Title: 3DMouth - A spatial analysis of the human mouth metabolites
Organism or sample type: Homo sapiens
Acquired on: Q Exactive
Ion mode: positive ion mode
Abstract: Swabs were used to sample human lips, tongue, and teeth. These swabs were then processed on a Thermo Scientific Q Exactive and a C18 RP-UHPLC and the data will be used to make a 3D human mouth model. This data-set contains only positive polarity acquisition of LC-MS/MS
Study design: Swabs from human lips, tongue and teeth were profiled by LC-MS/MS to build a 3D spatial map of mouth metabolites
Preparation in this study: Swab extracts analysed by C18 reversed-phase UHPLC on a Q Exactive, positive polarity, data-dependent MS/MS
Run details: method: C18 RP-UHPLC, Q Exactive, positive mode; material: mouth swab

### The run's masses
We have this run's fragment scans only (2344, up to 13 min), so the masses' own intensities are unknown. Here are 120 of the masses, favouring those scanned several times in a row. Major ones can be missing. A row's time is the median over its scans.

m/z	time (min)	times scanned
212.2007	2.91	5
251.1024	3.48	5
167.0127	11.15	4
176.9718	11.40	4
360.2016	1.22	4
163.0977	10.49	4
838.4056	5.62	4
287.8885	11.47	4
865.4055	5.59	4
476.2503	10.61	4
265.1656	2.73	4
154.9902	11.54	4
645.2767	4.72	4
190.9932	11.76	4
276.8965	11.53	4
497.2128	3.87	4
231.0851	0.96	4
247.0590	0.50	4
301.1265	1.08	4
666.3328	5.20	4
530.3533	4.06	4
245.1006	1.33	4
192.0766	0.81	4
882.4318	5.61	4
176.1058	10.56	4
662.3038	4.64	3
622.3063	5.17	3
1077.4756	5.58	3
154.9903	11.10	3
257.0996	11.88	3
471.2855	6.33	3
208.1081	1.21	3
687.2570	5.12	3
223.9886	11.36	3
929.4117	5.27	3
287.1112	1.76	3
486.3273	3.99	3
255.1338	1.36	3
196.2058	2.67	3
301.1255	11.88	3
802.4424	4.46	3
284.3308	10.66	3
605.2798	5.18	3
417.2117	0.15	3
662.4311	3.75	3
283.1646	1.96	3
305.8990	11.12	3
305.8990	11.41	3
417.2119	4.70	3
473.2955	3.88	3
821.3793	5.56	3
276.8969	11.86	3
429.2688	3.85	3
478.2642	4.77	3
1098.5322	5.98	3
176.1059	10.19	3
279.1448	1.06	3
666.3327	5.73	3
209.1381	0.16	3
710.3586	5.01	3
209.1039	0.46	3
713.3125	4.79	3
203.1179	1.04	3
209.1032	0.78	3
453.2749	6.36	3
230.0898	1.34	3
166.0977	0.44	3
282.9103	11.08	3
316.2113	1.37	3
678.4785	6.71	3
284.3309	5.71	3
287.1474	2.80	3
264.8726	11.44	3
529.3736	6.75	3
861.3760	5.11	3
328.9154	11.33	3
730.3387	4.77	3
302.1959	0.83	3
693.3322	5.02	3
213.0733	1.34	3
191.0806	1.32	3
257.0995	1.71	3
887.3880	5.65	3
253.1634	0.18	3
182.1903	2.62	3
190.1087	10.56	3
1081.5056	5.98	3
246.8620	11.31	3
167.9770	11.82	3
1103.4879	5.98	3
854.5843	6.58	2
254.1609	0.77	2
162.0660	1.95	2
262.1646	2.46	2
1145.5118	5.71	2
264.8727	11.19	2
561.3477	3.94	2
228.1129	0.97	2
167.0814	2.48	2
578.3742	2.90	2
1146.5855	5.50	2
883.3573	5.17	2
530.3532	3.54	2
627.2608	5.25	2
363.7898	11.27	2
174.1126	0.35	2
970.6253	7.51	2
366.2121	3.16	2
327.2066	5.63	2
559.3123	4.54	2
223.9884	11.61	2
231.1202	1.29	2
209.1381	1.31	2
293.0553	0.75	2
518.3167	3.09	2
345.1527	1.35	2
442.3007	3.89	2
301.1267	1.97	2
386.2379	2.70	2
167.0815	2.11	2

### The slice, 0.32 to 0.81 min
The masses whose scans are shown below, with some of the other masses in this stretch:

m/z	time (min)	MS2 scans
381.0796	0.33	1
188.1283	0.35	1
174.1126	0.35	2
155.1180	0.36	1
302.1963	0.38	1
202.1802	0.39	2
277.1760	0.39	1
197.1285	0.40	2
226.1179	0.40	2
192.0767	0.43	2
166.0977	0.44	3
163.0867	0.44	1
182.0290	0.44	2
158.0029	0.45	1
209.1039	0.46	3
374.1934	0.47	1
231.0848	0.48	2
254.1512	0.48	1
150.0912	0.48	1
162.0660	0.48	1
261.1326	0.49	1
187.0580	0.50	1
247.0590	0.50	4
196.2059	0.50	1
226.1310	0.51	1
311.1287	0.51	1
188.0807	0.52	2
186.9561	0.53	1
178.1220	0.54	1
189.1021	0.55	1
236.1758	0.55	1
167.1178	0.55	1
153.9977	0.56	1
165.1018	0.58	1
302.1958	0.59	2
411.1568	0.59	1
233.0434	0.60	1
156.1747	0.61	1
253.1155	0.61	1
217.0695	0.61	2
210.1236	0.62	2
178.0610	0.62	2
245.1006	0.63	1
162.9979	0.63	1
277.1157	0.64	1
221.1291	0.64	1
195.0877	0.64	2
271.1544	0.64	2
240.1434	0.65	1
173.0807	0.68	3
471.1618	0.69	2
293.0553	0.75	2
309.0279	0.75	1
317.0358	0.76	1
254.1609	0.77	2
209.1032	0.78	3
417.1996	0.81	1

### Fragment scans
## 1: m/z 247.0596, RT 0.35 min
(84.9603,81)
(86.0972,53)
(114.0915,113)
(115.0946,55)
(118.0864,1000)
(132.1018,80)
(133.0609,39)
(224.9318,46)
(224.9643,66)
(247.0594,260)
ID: Small ions: 118.0864 C5H12NO2+, 86.0972 C5H12N+.

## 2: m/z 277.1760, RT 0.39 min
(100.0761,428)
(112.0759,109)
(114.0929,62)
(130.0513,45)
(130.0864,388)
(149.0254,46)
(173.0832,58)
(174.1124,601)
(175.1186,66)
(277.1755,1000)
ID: Likely formula C12H24N2O5 ([M+H]+, ion C12H25N2O5+). Class: Oxazinanes. A better scan would help confirm this.
Peaks:
100.0761 C5H10NO+ (loss of C7H15NO4)
112.0759 C6H10NO+ (loss of C6H15NO4)
114.0929 C6H12NO+ (loss of C6H13NO4)
130.0513 C5H8NO3+ (loss of C7H17NO2)
130.0864 C6H12NO2+ (loss of C6H13NO3)
174.1124 C8H16NO3+ (loss of C4H9NO2)
277.1755 C12H25N2O5+ precursor
Candidates for C12H24N2O5 [M+H]+, with the chance of each:
[O-][N+]1(CCOCC[N+]2([O-])CCOCC2)CCOCC1 (in silico): 0.13
4-[2-(2-morpholin-4-yloxyethoxy)ethoxy]morpholine, C(CON1CCOCC1)OCCON1CCOCC1: 0.03
something else: 0.84

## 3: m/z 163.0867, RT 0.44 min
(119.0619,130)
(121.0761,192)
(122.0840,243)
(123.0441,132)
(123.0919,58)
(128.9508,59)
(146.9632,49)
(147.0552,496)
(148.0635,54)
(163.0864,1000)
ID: Likely formula C9H10N2O ([M+H]+, ion C9H11N2O+).
Peaks:
119.0619 C7H7N2+ (loss of C2H4O)
121.0761 C7H9N2+ (loss of C2H2O)
147.0552 C8H7N2O+ (loss of CH4)
163.0864 C9H11N2O+ precursor

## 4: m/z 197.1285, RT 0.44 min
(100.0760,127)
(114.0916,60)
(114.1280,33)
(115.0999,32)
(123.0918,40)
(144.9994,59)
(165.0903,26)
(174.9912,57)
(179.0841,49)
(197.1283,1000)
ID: Tentative composition C10H17N2O2+.

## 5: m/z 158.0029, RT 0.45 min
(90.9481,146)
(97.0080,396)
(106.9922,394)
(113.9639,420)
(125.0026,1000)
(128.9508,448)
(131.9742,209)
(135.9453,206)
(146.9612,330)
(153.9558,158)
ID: Reads as inorganic or metal-containing ion.

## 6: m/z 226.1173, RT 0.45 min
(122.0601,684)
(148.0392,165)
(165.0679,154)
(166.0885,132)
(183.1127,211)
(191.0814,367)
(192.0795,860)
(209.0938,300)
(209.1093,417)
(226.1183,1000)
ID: Precursor loses H2O + NH3 to 191.0814, HNCO to 183.1127.

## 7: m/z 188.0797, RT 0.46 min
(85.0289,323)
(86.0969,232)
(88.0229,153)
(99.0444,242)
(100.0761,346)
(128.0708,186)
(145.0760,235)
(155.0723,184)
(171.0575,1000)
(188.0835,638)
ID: Unassigned.

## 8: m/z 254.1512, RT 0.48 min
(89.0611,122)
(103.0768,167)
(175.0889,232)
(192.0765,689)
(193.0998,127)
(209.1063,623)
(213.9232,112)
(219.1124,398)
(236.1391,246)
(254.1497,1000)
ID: Tentative formulas, best first: C12H20N3O3+ 0.74. Top candidate: [M+H]+ of C12H19N3O3. If C12H20N3O3+: assigned product ions: 236.1391 C12H18N3O2+, 219.1124 C12H15N2O2+, 192.0765 C9H10N3O2+, 103.0768 C5H11O2+.

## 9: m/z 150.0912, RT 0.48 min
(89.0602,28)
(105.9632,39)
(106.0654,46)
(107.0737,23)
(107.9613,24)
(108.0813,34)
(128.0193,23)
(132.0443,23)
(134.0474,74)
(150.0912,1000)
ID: Likely formula C9H11NO ([M+H]+, ion C9H12NO+).

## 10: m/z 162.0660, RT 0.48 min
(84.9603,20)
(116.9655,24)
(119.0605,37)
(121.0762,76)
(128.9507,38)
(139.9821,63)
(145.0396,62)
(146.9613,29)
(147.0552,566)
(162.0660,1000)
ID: The ion is C8H8N3O+. A better scan would help confirm this.

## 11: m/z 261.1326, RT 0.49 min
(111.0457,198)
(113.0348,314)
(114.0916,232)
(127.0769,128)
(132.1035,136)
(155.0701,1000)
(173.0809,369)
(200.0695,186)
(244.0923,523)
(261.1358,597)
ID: Tentative composition C13H17N4O2+. Possibly formed in the source.
Peaks:
111.0457 C6H7O2+ (loss of C7H10N4)
113.0348 C4H5N2O2+ (loss of C9H12N2)
114.0916 C6H12NO+ (loss of C7H5N3O)
127.0769 C7H11O2+ (loss of C6H6N4)
261.1358 C13H17N4O2+ precursor

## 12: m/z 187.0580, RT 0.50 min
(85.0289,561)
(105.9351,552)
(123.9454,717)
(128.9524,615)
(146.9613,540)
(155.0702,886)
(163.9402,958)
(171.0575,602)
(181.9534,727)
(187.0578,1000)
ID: Not annotated.

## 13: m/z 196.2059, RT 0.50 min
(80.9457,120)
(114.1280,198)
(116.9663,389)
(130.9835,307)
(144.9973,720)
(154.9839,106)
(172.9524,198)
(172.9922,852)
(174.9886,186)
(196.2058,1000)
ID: The ion is C13H26N+. A better scan would help confirm this. Much of the strong signal is not assigned to this ion.

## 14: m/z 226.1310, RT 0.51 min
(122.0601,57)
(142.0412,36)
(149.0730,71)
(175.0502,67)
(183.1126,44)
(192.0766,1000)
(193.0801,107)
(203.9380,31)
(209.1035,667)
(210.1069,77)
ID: Tentative composition C9H16N5O2+. Much of the strong signal is not assigned to this ion.

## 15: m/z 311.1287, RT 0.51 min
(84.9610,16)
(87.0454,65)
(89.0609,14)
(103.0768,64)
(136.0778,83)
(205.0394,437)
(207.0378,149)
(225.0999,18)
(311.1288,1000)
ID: Small ions: 103.0768 C5H11O2+, 87.0454 C4H7O2+.

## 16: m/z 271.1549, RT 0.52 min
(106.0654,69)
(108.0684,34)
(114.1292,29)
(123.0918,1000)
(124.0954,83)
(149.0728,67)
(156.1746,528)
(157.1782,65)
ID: Likely formula C15H18N4O ([M+H]+, ion C15H19N4O+).
Peaks:
106.0654 C7H8N+ (loss of C8H11N3O)
123.0918 C7H11N2+ (loss of C8H8N2O)
149.0728 C8H9N2O+ (loss of C7H10N2)
Candidates for C15H18N4O [M+H]+, with the chance of each:
1,3-bis(5-amino-2-methylphenyl)urea, Cc1ccc(N)cc1NC(=O)Nc1cc(N)ccc1C: 0.45
1,3-bis(3-amino-4-methylphenyl)urea, Cc1ccc(NC(=O)Nc2ccc(C)c(N)c2)cc1N: 0.05
1,3-bis(3-amino-2-methylphenyl)urea, Cc1c(N)cccc1NC(=O)Nc1cccc(N)c1C: 0.03
something else: 0.47

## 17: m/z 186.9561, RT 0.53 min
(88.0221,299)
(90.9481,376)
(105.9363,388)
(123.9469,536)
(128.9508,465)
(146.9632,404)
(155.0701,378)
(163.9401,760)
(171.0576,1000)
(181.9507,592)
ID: Reads as inorganic or metal-containing ion.

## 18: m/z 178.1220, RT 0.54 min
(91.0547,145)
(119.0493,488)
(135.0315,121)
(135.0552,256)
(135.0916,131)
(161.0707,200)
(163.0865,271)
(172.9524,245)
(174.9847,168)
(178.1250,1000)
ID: Tentative composition C11H16NO+.

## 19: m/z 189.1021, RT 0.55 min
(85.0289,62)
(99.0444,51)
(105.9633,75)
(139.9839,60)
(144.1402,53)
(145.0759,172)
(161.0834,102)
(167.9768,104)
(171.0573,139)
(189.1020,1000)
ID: Likely formula C11H12N2O ([M+H]+, ion C11H13N2O+).

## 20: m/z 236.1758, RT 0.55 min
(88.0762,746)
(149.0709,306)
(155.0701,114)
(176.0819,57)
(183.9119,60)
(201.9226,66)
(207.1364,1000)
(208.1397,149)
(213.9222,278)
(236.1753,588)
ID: Small ions: 88.0762 C4H10NO+. Tentative formulas, best first: C13H22N3O+ 0.29.

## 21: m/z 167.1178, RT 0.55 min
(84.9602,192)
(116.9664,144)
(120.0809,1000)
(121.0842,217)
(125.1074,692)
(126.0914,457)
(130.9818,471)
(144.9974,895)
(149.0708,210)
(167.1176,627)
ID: Tentative composition C9H15N2O+.
Peaks:
120.0809 C8H10N+ (loss of CH5NO)
125.1074 C7H13N2+ (loss of C2H2O)
126.0914 C7H12NO+ (loss of C2H3N)
167.1176 C9H15N2O+ precursor

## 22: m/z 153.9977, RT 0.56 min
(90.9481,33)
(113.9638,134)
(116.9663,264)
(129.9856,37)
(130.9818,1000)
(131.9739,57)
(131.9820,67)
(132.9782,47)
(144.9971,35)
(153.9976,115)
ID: Reads as inorganic or metal-containing ion.

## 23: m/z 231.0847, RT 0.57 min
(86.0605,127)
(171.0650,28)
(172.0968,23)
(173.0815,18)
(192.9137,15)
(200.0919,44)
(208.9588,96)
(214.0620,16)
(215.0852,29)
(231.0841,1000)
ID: Tentative composition C9H12N4NaO2+. A better scan would help confirm this.

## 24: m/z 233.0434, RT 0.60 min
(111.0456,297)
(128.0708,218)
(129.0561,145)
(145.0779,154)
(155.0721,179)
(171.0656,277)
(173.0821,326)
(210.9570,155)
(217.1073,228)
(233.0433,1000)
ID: The ion is C8H10KN4O2+. Another ion of the same compound would help confirm this.

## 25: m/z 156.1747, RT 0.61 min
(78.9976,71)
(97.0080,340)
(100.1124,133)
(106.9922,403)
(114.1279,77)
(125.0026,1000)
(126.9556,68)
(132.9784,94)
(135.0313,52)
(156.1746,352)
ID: The ion is C10H22N+. Much of the strong signal is not assigned to this ion.

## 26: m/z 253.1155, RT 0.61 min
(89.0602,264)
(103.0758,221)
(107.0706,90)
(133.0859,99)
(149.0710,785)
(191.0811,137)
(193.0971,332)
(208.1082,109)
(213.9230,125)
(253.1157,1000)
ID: Small ions: 107.0706 C4H11O3+, 89.0602 C4H9O2+.

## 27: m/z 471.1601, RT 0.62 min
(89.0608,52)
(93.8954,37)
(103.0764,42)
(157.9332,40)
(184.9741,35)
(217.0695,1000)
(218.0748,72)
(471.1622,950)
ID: Tentative composition C20H32KO10+. Another ion of the same compound would help confirm this.
Peaks:
89.0608 C4H9O2+
103.0764 C5H11O2+
217.0695 C9H13O6+
471.1622 C20H32KO10+ precursor

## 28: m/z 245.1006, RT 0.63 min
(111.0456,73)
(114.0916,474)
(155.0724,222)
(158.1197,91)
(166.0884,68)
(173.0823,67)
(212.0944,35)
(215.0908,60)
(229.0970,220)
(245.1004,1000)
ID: Tentative composition C10H14N4NaO2+. A better scan would help confirm this.
Peaks:
111.0456 C6H7O2+ (loss of C4H7N4Na)
114.0916 C6H12NO+ (loss of C4H2N3NaO)
173.0823 C9H9N4+
215.0908 C9H12N4NaO+ (loss of CH2O)
245.1004 C10H14N4NaO2+ precursor

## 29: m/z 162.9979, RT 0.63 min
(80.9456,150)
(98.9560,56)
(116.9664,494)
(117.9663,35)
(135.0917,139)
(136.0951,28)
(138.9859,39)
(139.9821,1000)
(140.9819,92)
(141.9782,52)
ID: Reads as inorganic or metal-containing ion.

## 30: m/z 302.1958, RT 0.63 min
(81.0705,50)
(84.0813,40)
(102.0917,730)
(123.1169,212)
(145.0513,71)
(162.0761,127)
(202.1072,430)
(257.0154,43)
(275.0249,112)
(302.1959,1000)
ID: [M+H]+ of C15H27NO5; best candidate, uncertain: CC1(C)CC(O)CC(C)(C)N1CCOC(=O)CCC(=O)O.
Peaks:
81.0705 C6H9+
84.0813 C5H10N+
102.0917 C5H12NO+
123.1169 C9H15+ (loss of C6H13NO5)
145.0513 C6H9O4+ (loss of C9H19NO)
162.0761 C6H12NO4+ (loss of C9H16O)
202.1072 C9H16NO4+ (loss of C6H12O)
302.1959 C15H28NO5+ precursor
Candidates for C15H27NO5 [M+H]+, with the chance of each:
CC1(C)CC(O)CC(C)(C)N1CCOC(=O)CCC(=O)O: 0.53
something else: 0.47

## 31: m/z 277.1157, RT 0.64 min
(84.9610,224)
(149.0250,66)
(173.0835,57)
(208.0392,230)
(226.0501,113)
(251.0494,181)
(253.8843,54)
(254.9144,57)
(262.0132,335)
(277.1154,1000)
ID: The ion is C12H18N2NaO4+. Another ion of the same compound would help confirm this. Much of the strong signal is not assigned to this ion.

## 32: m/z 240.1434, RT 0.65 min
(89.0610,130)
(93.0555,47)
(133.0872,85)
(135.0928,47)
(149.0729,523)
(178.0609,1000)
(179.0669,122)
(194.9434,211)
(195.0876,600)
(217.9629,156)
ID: Tentative composition C10H18N5O2+. Another ion of the same compound would help confirm this.

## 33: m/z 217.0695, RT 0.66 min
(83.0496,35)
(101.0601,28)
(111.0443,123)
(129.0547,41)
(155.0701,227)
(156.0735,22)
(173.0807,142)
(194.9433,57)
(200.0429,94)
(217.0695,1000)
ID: Tentative composition C8H10N4NaO2+. Another ion of the same compound would help confirm this.
Peaks:
83.0496 C5H7O+ (loss of C3H3N4NaO)
101.0601 C5H9O2+ (loss of C3HN4Na)
111.0443 C6H7O2+ (loss of C2H3N4Na)
173.0807 C7H10N4Na+ (loss of CO2)
200.0429 C8H7N3NaO2+ (loss of NH3)
217.0695 C8H10N4NaO2+ precursor

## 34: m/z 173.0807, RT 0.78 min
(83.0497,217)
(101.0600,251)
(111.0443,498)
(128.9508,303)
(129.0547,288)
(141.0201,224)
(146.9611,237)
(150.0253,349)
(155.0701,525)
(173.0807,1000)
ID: The ion is C8H13O4+. Possibly formed in the source.

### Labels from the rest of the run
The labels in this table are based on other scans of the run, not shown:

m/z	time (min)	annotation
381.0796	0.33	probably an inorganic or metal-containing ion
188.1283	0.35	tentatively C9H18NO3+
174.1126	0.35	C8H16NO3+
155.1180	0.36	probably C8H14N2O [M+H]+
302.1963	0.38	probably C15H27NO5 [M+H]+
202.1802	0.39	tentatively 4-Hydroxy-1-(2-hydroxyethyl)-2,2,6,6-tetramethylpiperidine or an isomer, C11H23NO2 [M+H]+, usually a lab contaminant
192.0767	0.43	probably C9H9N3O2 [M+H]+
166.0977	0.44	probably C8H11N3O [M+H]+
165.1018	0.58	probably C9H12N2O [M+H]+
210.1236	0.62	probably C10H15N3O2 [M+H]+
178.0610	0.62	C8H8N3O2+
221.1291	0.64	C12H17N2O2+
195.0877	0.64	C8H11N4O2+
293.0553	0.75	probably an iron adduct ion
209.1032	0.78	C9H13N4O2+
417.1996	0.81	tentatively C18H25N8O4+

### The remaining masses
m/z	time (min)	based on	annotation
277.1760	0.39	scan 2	probably C12H24N2O5 [M+H]+
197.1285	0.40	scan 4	tentatively C10H17N2O2+
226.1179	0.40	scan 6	unknown
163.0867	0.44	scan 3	probably C9H10N2O [M+H]+
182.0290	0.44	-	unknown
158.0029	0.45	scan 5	probably an inorganic or metal-containing ion
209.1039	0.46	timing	probably [M+NH4]+ of the molecule that gives 192.0767 (C9H9N3O2)
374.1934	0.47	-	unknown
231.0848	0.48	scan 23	tentatively C9H12N4NaO2+
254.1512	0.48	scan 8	unknown
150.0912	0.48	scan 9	probably C9H11NO [M+H]+
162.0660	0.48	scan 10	probably C8H8N3O+
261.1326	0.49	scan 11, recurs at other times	tentatively C13H17N4O2+ (perhaps background, or a peak's tail)
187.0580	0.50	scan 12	unknown
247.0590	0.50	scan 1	unknown
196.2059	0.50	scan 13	probably C13H26N+ (the spectrum may be mixed)
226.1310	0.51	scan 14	tentatively C9H16N5O2+ (the spectrum may be mixed)
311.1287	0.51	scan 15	unknown
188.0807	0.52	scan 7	unknown
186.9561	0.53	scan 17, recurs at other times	probably an inorganic or metal-containing ion (perhaps background, or a peak's tail)
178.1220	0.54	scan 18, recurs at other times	tentatively C11H16NO+ (perhaps background, or a peak's tail)
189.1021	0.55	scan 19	probably C11H12N2O [M+H]+
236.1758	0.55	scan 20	unknown
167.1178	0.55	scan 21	tentatively C9H15N2O+
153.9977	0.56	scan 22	probably an inorganic or metal-containing ion
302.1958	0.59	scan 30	tentatively CC1(C)CC(O)CC(C)(C)N1CCOC(=O)CCC(=O)O, C15H27NO5 [M+H]+, usually a lab contaminant
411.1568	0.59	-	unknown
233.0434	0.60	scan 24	probably C8H10KN4O2+
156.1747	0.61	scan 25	probably C10H22N+ (the spectrum may be mixed)
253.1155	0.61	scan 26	unknown
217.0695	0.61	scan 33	tentatively C8H10N4NaO2+
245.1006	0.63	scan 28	tentatively C10H14N4NaO2+
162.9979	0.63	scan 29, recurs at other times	probably an inorganic or metal-containing ion (perhaps background, or a peak's tail)
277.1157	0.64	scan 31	probably C12H18N2NaO4+ (the spectrum may be mixed)
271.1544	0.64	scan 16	probably C15H18N4O [M+H]+
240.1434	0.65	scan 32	tentatively C10H18N5O2+
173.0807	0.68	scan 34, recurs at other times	probably C8H13O4+ (perhaps background, or a peak's tail)
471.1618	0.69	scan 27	tentatively C20H32KO10+
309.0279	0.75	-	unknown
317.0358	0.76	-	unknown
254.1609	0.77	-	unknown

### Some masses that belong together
- At 0.43 min, 2 masses probably come from one molecule, C9H9N3O2: 192.0767 [M+H]+ and 209.1039 [M+NH4]+.